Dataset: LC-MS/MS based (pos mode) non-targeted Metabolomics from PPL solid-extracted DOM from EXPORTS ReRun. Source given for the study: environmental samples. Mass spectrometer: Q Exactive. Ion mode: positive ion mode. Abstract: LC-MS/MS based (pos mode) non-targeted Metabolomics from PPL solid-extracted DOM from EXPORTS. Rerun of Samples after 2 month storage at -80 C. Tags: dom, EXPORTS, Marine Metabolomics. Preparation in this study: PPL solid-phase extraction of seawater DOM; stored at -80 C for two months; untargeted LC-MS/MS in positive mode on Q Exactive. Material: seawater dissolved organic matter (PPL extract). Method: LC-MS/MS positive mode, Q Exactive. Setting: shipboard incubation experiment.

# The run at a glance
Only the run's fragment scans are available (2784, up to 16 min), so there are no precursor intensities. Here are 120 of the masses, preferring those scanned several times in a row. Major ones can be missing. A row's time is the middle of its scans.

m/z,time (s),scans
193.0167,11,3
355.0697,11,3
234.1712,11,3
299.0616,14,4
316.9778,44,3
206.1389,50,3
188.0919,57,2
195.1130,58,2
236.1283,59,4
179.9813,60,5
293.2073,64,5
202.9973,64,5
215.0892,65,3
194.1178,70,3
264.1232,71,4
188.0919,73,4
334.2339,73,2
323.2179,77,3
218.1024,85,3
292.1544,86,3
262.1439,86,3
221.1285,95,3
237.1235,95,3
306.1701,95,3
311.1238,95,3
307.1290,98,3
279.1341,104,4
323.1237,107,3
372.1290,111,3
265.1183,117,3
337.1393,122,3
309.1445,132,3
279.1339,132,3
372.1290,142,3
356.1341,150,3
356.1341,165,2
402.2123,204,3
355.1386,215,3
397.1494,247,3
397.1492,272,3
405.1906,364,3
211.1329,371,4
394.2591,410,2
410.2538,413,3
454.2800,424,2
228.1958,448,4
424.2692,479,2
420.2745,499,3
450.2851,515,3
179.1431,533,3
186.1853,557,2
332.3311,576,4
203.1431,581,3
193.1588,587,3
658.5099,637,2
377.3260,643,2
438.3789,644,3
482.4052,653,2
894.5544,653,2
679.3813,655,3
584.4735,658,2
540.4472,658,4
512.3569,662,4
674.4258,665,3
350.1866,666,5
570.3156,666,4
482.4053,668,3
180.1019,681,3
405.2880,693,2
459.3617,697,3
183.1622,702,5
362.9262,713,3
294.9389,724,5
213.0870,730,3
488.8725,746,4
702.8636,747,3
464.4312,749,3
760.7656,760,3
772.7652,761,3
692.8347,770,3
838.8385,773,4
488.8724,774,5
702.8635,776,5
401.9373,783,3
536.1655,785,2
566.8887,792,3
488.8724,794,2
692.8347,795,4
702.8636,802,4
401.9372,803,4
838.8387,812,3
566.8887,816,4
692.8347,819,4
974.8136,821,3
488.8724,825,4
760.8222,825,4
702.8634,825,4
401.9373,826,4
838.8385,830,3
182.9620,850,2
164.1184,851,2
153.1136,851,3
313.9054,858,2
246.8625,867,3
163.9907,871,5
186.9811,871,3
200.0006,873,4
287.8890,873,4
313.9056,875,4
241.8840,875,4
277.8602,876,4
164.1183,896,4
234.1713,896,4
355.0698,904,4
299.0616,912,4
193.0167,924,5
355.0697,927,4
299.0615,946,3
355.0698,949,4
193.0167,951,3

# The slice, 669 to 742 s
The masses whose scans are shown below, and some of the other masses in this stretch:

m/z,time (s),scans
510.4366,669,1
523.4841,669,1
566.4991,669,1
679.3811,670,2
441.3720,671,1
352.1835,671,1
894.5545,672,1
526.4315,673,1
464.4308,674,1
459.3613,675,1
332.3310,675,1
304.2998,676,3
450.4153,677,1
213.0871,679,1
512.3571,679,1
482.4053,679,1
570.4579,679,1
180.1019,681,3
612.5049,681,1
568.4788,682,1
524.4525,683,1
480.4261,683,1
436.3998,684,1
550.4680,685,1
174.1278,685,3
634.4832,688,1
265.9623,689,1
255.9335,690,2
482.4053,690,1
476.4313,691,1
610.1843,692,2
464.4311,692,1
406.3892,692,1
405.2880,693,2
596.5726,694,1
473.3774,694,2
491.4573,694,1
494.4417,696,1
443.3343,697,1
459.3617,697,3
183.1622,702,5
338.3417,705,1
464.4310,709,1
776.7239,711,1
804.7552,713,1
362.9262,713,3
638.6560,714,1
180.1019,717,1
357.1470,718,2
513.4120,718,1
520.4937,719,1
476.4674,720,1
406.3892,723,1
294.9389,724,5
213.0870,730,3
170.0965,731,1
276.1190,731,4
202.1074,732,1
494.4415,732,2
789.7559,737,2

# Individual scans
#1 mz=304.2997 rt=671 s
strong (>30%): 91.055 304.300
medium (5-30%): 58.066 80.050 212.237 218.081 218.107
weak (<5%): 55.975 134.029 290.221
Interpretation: Tentatively Benzododecinium, CCCCCCCCCCCC[N+](C)(C)Cc1ccccc1 or a related isomer (C21H38N, [M]+). A better scan would help confirm this. (p = 0.66).
Assigned peaks: m/z 304.300 C21H38N+ precursor; m/z 91.055 C7H7+; m/z 80.050 C5H6N+; m/z 58.066 C3H8N+

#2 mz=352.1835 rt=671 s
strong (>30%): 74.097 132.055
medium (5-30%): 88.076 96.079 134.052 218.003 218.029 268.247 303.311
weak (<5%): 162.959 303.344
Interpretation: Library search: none. Formula: undetermined. Low-mass fragments fit 88.076 C4H10NO+, 74.097 C4H12N+.

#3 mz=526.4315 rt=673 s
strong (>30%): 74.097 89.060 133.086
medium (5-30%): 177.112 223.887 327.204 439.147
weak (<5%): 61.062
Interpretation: Best ion formula, uncertain: C27H60NO8+. (p = 0.62)

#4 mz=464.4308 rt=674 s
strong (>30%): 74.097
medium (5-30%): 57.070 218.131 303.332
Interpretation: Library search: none. Formula: undetermined. Low-mass fragments fit 74.097 C4H12N+, 57.070 C4H9+.

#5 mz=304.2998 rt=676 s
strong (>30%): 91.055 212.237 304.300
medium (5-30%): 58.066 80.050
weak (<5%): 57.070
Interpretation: Tentatively Benzododecinium, CCCCCCCCCCCC[N+](C)(C)Cc1ccccc1 or a related isomer (C21H38N, [M]+). (p = 0.70).
Assigned peaks: m/z 304.300 C21H38N+ precursor; m/z 212.237 C14H30N+ (C7H8 lost); m/z 91.055 C7H7+; m/z 80.050 C5H6N+; m/z 58.066 C3H8N+; m/z 57.070 C4H9+

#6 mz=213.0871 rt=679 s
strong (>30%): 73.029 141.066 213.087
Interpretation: Ion C9H13N2O4+, likely [M+H]+ of C9H12N2O4; structure open. (p = 0.84).
Chance of each structure for C9H12N2O4 [M+H]+: 3-[3-(2-carboxyethyl)imidazol-3-ium-1-yl]propanoic acid, O=C([O-])CC[n+]1ccn(CCC(=O)O)c1 (15%); not listed (85%)
Assigned peaks: m/z 213.087 C9H13N2O4+ precursor; m/z 141.066 C6H9N2O2+ (C3H4O2 lost); m/z 73.029 C3H5O2+

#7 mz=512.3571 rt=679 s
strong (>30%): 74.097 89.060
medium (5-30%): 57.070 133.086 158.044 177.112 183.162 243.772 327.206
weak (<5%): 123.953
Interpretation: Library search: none. Tentative formulas, best first: C28H50NO7+, score 0.29. Low-mass fragments fit 89.060 C4H9O2+, 74.097 C4H12N+, 57.070 C4H9+.

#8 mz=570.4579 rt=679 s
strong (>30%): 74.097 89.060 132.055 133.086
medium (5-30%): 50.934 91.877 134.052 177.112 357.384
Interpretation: Best ion formula, uncertain: C29H64NO9+. The call may need more than this one scan. (p = 0.76).
Assigned peaks: m/z 177.112 C8H17O4+; m/z 133.086 C6H13O3+; m/z 89.060 C4H9O2+

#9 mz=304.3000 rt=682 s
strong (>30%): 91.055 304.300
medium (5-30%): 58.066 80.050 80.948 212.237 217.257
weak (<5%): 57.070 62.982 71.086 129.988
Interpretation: Likely Benzododecinium, CCCCCCCCCCCC[N+](C)(C)Cc1ccccc1 or a close isomer (C21H38N, [M]+). (p = 0.70).
Assigned peaks: m/z 304.300 C21H38N+ precursor; m/z 212.237 C14H30N+ (C7H8 lost); m/z 91.055 C7H7+; m/z 80.050 C5H6N+; m/z 71.086 C5H11+; m/z 58.066 C3H8N+; m/z 57.070 C4H9+

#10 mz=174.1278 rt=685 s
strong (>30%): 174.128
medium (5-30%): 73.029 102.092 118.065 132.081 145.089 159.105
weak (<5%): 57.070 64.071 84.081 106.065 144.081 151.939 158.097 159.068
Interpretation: Likely 2,2,4-Trimethyl-1,2-dihydroquinoline, CC1=CC(C)(C)Nc2ccccc21 (C12H15N, [M+H]+). (p = 0.76). Class: Quinolines and derivatives.
Chance of each structure for C12H15N [M+H]+: 2,2,4-Trimethyl-1,2-dihydroquinoline, CC1=CC(C)(C)Nc2ccccc21 (76%); not listed (24%)
Assigned peaks: m/z 174.128 C12H16N+ precursor; m/z 159.105 C11H13N+•; m/z 158.097 C11H12N+ (CH4 lost); m/z 145.089 C10H11N+•; m/z 144.081 C10H10N+ (C2H6 lost); m/z 132.081 C9H10N+ (C3H6 lost); m/z 118.065 C8H8N+ (C4H8 lost); m/z 106.065 C7H8N+ (C5H8 lost); m/z 84.081 C5H10N+ (C7H6 lost); m/z 57.070 C4H9+

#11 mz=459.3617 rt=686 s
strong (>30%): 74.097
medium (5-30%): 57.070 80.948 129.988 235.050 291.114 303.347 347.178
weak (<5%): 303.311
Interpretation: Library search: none. Tentative formulas, best first: C25H51N2O3S+, score 0.17. Low-mass fragments fit 74.097 C4H12N+, 57.070 C4H9+.

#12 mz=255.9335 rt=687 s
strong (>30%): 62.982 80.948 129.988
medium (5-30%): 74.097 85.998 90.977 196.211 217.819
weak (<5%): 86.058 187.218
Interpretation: Reads as inorganic or metal-containing ion. (p = 0.80)

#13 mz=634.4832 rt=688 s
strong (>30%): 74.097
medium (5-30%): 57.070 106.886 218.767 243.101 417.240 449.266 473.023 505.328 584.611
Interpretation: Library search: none. Tentative formulas, best first: C41H64NO4+, score 0.17. Low-mass fragments fit 74.097 C4H12N+, 57.070 C4H9+.

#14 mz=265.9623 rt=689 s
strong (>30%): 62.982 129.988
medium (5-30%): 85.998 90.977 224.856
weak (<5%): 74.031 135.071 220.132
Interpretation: Reads as inorganic or metal-containing ion. (p = 0.80)

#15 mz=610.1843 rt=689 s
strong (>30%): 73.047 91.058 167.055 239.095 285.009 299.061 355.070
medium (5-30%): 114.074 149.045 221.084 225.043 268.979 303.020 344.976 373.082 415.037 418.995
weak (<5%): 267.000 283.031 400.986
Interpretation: Reads as siloxane background ion. (p = 0.95)

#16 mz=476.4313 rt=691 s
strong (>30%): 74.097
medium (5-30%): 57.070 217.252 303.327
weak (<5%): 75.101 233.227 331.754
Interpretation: Best ion formula, uncertain: C27H58NO5+. A better scan would help confirm this. (p = 0.70).
Assigned peaks: m/z 233.227 C17H29+; m/z 57.070 C4H9+

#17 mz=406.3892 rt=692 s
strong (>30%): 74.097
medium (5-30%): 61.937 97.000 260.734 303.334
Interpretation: Best ion formula, uncertain: C23H52NO4+. (p = 0.71)

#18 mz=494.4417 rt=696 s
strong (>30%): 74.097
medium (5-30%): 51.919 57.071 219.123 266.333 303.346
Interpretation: Best ion formula, uncertain: C27H60NO6+. This ion alone may not settle the call. (p = 0.68).
Assigned peaks: m/z 219.123 C10H19O5+; m/z 74.097 C4H12N+; m/z 57.071 C4H9+

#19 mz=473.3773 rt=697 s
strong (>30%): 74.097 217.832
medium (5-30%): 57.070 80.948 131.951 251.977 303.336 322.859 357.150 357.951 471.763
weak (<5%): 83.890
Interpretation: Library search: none. Formula: undetermined. Low-mass fragments fit 74.097 C4H12N+, 57.070 C4H9+.

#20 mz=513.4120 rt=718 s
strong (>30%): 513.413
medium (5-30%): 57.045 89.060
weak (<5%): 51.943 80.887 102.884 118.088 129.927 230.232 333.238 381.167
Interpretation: The ion is C28H58NaO6+. This ion alone may not settle the call.

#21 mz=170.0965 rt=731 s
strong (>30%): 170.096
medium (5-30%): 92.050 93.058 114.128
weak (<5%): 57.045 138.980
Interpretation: The ion is C12H12N+. (p = 1.00). Class: Benzene and substituted derivatives.
Assigned peaks: m/z 170.096 C12H12N+ precursor; m/z 93.058 C6H7N+•; m/z 92.050 C6H6N+ (C6H6 lost)

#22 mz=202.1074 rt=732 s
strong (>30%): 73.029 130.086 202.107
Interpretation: The ion is C9H16NO4+. (p = 0.99). Class: Carboxylic acids and derivatives.
Assigned peaks: m/z 202.107 C9H16NO4+ precursor; m/z 130.086 C6H12NO2+ (C3H4O2 lost); m/z 73.029 C3H5O2+

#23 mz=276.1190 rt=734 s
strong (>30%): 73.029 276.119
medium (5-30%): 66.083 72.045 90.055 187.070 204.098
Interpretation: The ion is C10H18N3O6+. (p = 0.96).
Assigned peaks: m/z 276.119 C10H18N3O6+ precursor; m/z 204.098 C7H14N3O4+ (C3H4O2 lost); m/z 90.055 C3H8NO2+; m/z 73.029 C3H5O2+; m/z 72.045 C3H6NO+

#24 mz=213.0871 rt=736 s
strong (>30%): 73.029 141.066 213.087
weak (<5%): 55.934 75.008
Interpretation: Ion C9H13N2O4+, likely [M+H]+ of C9H12N2O4; structure open. (p = 0.92).
Assigned peaks: m/z 213.087 C9H13N2O4+ precursor; m/z 141.066 C6H9N2O2+ (C3H4O2 lost); m/z 75.008 C2H3O3+; m/z 73.029 C3H5O2+

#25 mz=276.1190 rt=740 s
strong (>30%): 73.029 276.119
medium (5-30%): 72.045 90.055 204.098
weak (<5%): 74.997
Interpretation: The ion is C10H18N3O6+. (p = 0.96).
Assigned peaks: m/z 276.119 C10H18N3O6+ precursor; m/z 204.098 C7H14N3O4+ (C3H4O2 lost); m/z 90.055 C3H8NO2+; m/z 73.029 C3H5O2+; m/z 72.045 C3H6NO+

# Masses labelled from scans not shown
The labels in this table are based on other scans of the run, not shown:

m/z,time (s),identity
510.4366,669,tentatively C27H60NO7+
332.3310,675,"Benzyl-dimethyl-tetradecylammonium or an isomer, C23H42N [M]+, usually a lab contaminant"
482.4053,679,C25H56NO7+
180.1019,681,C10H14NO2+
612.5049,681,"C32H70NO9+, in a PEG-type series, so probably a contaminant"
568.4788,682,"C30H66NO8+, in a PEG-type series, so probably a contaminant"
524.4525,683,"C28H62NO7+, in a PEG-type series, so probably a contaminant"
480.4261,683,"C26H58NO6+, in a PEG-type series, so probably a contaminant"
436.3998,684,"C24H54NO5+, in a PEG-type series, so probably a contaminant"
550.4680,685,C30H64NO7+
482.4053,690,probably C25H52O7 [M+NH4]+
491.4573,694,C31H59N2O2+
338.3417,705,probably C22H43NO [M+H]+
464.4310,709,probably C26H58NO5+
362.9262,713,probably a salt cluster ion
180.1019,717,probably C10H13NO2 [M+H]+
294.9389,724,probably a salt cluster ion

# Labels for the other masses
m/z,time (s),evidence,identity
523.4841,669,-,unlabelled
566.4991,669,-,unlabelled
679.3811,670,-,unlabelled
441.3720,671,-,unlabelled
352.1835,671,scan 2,unlabelled
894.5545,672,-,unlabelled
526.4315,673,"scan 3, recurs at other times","tentatively C27H60NO8+ (perhaps background, or a peak's tail)"
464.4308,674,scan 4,unlabelled
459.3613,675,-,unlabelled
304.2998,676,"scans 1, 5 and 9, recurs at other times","likely Benzododecinium or an isomer, C21H38N [M]+, usually a lab contaminant (perhaps background, or a peak's tail)"
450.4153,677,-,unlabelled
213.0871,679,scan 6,probably C9H12N2O4 [M+H]+
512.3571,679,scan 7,unlabelled
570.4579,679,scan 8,tentatively C29H64NO9+
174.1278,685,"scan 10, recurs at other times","likely 2,2,4-Trimethyl-1,2-dihydroquinoline, C12H15N [M+H]+, usually a lab contaminant (perhaps background, or a peak's tail)"
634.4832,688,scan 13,unlabelled
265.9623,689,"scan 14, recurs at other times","probably an inorganic or metal-containing ion (perhaps background, or a peak's tail)"
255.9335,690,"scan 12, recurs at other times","probably an inorganic or metal-containing ion (perhaps background, or a peak's tail)"
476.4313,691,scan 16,tentatively C27H58NO5+
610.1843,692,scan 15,probably a siloxane background ion
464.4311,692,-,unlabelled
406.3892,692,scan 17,tentatively C23H52NO4+
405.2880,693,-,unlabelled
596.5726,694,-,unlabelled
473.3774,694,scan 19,unlabelled
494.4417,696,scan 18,tentatively C27H60NO6+
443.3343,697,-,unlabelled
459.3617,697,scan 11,unlabelled
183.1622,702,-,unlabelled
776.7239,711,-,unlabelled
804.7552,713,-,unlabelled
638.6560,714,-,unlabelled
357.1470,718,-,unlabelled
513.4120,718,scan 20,probably C28H58NaO6+
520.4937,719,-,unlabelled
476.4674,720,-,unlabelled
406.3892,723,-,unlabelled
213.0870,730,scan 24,probably C9H12N2O4 [M+H]+
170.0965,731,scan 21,C12H12N+
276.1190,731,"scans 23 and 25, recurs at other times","C10H18N3O6+ (perhaps background, or a peak's tail)"
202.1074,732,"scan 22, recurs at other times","C9H16NO4+ (perhaps background, or a peak's tail)"
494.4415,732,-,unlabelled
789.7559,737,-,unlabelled